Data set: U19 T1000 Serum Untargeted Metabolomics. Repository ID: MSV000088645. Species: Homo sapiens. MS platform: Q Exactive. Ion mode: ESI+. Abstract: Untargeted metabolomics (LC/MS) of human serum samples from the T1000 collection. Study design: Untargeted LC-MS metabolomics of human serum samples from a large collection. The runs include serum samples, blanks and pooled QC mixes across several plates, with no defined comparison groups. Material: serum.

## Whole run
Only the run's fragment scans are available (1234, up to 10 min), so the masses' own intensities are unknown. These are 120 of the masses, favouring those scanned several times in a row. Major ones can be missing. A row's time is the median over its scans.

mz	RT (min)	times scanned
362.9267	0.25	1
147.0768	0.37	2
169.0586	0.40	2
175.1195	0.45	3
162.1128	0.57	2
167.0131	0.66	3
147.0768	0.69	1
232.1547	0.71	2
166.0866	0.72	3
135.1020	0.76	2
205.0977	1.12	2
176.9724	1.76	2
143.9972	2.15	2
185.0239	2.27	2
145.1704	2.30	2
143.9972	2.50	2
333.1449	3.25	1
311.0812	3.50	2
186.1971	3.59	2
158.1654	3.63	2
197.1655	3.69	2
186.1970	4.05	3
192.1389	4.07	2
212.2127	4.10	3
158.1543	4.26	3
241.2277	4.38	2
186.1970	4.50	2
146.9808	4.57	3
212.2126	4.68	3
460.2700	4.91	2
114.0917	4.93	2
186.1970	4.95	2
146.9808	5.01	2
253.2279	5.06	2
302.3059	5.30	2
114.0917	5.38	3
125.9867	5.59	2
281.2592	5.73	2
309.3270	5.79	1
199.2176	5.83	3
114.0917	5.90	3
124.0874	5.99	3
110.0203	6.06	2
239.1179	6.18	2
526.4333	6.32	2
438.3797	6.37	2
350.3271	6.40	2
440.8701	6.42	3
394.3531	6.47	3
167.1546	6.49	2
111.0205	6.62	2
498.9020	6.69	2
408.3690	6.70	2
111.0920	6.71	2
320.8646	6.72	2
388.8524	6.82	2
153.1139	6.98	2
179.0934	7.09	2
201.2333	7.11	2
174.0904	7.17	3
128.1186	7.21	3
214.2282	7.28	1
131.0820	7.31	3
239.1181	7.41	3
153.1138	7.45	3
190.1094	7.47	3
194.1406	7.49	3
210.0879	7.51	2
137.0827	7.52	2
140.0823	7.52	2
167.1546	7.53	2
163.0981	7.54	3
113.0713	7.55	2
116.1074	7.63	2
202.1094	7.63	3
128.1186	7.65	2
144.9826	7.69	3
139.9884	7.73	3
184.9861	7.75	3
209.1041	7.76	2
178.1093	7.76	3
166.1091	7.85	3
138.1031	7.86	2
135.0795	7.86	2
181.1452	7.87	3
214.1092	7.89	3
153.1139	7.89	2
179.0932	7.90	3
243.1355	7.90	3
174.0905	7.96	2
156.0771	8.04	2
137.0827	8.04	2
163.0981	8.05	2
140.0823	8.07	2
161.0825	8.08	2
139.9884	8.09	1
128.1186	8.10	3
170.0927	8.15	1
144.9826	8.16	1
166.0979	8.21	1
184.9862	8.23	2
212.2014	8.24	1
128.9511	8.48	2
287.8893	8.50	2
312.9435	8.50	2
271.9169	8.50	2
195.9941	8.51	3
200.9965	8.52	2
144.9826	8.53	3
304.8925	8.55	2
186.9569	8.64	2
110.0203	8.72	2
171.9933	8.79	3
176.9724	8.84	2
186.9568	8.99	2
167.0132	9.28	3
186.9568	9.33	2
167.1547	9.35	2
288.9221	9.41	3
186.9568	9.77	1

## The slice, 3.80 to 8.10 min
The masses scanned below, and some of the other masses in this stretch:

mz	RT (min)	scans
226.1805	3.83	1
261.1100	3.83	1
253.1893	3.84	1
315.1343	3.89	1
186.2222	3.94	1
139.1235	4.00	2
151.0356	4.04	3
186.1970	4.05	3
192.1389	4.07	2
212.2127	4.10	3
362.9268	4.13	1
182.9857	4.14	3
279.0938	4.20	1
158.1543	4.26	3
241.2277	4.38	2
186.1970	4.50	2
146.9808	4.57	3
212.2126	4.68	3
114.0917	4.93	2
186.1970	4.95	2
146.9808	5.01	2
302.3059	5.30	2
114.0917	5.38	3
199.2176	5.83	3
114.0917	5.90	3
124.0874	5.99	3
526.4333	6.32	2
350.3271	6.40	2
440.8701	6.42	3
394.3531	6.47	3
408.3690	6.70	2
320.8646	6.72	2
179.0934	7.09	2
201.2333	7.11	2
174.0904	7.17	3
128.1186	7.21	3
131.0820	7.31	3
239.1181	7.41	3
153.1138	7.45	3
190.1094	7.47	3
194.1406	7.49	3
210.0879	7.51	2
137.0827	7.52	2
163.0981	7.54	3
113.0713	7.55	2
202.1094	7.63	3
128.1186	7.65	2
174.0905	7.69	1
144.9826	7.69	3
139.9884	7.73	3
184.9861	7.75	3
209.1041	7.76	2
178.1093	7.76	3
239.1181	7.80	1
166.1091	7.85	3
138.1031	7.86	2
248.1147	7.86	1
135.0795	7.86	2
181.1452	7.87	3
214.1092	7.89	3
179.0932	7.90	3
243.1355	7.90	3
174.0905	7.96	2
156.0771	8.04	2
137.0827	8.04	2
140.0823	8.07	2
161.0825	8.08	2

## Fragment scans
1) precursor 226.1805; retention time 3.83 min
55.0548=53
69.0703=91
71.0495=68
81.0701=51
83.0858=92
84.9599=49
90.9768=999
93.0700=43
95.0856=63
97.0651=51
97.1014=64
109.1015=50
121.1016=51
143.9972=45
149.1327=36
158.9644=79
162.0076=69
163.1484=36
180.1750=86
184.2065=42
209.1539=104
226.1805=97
Tentative composition C13H24NO2+. Some main peaks are unassigned, so the spectrum may be mixed.

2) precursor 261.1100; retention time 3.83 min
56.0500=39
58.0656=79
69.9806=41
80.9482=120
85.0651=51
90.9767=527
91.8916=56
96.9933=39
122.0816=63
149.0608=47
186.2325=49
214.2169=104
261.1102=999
Ion formula C13H18NaO4+; adduct and structure open. This ion alone may not settle the call.

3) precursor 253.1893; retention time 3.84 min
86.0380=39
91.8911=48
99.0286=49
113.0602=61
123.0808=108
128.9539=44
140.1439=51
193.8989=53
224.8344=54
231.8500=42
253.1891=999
Ion formula C12H26N2NaO2+; adduct and structure open. This ion alone may not settle the call.

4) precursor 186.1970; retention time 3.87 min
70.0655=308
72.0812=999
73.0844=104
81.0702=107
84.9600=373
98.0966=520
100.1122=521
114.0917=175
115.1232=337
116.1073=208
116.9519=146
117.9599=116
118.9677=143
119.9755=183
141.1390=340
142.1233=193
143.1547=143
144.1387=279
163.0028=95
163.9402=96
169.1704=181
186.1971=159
Assigned ions: 100.1122 C6H14N+, 98.0966 C6H12N+, 72.0812 C4H10N+. Ion C10H24N3+, likely [M+H]+ of C10H23N3; structure open.

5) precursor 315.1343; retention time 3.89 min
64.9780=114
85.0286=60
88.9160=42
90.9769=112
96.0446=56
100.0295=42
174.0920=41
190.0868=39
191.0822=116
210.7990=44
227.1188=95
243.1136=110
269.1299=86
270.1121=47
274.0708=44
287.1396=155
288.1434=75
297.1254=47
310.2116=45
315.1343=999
Tentative composition C17H19N2O4+.

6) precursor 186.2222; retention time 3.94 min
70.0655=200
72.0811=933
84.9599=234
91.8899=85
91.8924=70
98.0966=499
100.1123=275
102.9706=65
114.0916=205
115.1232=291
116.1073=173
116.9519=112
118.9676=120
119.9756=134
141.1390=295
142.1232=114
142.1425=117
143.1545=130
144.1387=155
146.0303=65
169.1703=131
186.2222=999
Tentative composition C12H28N+.

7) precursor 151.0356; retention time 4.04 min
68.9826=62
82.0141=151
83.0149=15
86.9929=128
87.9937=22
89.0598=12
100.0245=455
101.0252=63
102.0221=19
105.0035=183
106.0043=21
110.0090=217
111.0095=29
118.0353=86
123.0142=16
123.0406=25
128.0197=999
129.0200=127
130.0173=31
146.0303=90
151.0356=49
Probably not a sample metabolite as such: magnesium adduct ion, MgC5H7N2O2+.

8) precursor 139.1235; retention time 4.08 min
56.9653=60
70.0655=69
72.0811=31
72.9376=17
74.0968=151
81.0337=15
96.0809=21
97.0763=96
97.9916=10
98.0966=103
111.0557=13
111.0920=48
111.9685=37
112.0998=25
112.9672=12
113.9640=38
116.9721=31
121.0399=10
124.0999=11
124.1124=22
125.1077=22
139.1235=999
Tentative composition C8H15N2+. This scan alone may not settle the call.

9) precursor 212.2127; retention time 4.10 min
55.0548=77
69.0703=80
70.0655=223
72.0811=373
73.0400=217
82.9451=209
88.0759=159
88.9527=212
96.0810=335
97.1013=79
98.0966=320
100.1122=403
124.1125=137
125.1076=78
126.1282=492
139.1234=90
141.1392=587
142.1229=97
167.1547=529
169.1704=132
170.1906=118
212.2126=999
Tentative composition C12H26N3+.

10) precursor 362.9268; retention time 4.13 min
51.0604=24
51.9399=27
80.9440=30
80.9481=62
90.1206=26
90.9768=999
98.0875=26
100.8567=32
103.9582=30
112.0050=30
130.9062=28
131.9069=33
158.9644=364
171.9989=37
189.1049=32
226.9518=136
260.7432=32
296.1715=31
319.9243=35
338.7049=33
Reads as salt cluster ion.

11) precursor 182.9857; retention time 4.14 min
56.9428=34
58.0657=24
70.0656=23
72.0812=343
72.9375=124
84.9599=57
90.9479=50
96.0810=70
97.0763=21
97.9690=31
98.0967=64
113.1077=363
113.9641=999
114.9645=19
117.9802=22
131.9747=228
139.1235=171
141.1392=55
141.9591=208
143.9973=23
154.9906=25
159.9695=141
Reads as inorganic or metal-containing ion.

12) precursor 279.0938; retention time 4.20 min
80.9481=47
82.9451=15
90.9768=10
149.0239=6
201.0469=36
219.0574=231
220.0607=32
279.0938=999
Tentative composition C18H16OP+.

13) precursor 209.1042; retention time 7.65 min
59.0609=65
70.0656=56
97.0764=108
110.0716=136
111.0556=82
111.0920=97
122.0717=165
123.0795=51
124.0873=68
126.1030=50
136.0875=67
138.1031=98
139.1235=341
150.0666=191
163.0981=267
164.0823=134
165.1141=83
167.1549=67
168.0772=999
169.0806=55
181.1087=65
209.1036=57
Tentative composition C9H13N4O2+.

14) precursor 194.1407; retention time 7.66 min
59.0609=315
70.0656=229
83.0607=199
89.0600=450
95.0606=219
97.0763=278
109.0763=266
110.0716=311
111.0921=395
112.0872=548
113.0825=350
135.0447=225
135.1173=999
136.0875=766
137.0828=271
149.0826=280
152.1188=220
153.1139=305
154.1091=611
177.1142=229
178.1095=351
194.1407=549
Tentative composition C9H16N5+.

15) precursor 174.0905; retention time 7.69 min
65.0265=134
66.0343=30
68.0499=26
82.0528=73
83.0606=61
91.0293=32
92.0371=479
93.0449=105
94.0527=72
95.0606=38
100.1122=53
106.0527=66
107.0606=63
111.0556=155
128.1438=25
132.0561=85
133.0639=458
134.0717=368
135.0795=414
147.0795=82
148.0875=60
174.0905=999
Losses from the precursor: HCN to 147.0795. Fragments with one fitting formula: 134.0717 C7H8N3+, 132.0561 C7H6N3+, 107.0606 C6H7N2+, 100.1122 C6H14N+, 66.0343 C4H4N+.

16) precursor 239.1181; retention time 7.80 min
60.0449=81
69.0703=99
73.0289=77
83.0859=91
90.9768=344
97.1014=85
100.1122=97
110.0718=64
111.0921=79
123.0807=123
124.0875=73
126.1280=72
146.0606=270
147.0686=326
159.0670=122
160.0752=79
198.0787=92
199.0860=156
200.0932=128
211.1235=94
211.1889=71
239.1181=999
Tentative composition C15H15N2O+. This scan alone may not settle the call.

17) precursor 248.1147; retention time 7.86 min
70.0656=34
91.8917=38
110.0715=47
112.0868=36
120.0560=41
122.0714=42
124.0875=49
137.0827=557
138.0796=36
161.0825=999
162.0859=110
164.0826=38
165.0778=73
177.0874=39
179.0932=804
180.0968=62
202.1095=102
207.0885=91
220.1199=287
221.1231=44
Assigned ions: 179.0932 C8H11N4O+, 161.0825 C8H9N4+. Tentative composition C11H14N5O2+.

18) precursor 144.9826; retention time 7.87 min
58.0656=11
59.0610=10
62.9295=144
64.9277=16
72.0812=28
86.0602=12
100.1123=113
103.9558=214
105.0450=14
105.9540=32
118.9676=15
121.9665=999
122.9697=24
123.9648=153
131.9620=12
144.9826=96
Reads as inorganic or metal-containing ion.

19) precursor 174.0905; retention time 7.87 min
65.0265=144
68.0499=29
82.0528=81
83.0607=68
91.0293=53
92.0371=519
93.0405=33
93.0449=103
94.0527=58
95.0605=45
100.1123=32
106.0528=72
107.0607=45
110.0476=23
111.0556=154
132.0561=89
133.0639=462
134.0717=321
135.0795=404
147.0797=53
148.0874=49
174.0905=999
Losses from the precursor: HCN to 147.0797. Fragments with one fitting formula: 134.0717 C7H8N3+, 132.0561 C7H6N3+, 107.0607 C6H7N2+, 100.1123 C6H14N+, 68.0499 C4H6N+.

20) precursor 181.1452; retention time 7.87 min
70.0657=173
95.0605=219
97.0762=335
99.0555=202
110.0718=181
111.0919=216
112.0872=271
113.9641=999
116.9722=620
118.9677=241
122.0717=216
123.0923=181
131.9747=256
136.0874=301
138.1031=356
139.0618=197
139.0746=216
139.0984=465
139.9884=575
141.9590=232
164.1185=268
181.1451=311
Ion formula C9H17N4+; adduct and structure open. This ion alone may not settle the call.

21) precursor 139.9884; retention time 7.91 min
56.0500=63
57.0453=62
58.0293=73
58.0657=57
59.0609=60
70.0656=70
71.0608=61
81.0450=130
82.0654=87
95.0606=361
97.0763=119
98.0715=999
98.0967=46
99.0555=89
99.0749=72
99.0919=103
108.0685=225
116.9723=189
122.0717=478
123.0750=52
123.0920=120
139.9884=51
Unassigned.

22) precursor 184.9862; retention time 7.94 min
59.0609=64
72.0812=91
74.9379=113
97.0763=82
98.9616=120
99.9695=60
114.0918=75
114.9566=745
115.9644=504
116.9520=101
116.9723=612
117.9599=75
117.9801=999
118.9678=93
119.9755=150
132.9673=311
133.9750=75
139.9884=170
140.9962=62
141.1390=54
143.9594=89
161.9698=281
Reads as inorganic or metal-containing ion. This scan alone may not settle the call.

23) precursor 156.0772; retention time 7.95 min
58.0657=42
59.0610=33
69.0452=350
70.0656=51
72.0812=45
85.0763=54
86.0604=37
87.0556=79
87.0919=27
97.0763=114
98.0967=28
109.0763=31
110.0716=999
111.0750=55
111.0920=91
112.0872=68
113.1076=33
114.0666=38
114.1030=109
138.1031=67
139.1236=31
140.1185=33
[M+H]+ of C6H9N3O2; best candidate, uncertain: histidine, NC(Cc1c[nH]cn1)C(=O)O.
Possible structures for C6H9N3O2 [M+H]+ (probability):
  histidine, NC(Cc1c[nH]cn1)C(=O)O (63%)
  none of these (37%)

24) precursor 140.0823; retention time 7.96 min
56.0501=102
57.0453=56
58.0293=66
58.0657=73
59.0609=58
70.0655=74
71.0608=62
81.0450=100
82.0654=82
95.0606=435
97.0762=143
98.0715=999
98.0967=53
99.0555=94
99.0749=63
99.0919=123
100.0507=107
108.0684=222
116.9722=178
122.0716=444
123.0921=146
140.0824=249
Ion C6H10N3O+, likely [M+H]+ of C6H9N3O; structure open.

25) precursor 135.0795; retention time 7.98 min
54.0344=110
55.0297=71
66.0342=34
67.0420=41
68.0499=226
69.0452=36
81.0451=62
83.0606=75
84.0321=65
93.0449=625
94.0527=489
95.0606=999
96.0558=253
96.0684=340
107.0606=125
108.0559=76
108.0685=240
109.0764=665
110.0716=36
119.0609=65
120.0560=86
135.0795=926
Losses from the precursor: HCN to 108.0685. Fragments with one fitting formula: 107.0606 C6H7N2+, 96.0558 C4H6N3+, 95.0606 C5H7N2+, 93.0449 C5H5N2+, 68.0499 C4H6N+.

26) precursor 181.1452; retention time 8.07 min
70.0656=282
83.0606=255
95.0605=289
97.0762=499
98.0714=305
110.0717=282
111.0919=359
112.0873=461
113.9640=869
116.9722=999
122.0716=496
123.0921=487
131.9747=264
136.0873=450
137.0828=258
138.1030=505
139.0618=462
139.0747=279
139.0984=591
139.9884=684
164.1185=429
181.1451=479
Ion formula C9H17N4+; adduct and structure open. This scan alone may not settle the call.

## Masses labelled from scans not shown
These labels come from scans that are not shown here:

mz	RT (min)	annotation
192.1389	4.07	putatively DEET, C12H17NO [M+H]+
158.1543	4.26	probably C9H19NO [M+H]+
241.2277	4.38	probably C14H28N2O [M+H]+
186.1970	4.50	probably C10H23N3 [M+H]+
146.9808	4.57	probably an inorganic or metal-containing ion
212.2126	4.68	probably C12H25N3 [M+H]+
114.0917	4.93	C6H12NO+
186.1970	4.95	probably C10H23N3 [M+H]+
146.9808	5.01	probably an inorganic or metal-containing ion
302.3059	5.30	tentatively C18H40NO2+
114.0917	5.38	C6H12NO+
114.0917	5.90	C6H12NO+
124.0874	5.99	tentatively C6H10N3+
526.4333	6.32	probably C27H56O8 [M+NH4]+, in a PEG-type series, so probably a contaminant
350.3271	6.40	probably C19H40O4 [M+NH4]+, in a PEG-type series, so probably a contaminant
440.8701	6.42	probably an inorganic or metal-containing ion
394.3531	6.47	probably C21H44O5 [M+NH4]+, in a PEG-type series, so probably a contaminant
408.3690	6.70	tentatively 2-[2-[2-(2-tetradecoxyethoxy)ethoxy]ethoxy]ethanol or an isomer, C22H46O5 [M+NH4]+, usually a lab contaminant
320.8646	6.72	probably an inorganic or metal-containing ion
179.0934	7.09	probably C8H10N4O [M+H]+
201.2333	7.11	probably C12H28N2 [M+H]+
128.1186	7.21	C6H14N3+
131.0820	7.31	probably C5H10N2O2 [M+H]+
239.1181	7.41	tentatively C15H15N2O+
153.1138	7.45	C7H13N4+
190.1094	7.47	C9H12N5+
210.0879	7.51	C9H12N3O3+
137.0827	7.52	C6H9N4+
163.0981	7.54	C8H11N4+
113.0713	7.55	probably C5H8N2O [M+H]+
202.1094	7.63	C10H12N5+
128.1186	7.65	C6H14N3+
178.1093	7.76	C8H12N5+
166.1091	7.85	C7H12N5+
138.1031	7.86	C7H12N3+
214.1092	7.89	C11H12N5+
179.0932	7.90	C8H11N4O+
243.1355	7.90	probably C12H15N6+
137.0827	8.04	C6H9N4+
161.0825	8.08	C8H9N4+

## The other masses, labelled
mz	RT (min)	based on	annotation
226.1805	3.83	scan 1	tentatively C13H24NO2+ (the spectrum may be mixed)
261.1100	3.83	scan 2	probably C13H18NaO4+
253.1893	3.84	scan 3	probably C12H26N2NaO2+
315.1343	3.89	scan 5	tentatively C17H19N2O4+
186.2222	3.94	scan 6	tentatively C12H28N+
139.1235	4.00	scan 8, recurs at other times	tentatively C8H15N2+ (perhaps background, or a peak's tail)
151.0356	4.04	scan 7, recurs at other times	probably a magnesium adduct ion (perhaps background, or a peak's tail)
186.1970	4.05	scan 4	probably C10H23N3 [M+H]+
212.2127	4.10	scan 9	tentatively C12H26N3+
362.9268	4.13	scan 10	probably a salt cluster ion
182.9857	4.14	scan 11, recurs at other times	probably an inorganic or metal-containing ion (perhaps background, or a peak's tail)
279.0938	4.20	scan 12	tentatively C18H16OP+
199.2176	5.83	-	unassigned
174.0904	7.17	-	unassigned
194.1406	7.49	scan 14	tentatively C9H16N5+
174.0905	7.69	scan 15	unassigned
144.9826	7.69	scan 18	probably an inorganic or metal-containing ion
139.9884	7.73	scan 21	unassigned
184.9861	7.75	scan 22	probably an inorganic or metal-containing ion
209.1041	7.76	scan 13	tentatively C9H13N4O2+
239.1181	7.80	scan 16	tentatively C15H15N2O+
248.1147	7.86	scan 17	tentatively C11H14N5O2+
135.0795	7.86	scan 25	unassigned
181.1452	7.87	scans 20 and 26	probably C9H17N4+
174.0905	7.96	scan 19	unassigned
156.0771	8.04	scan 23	tentatively histidine, C6H9N3O2 [M+H]+
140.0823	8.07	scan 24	probably C6H9N3O [M+H]+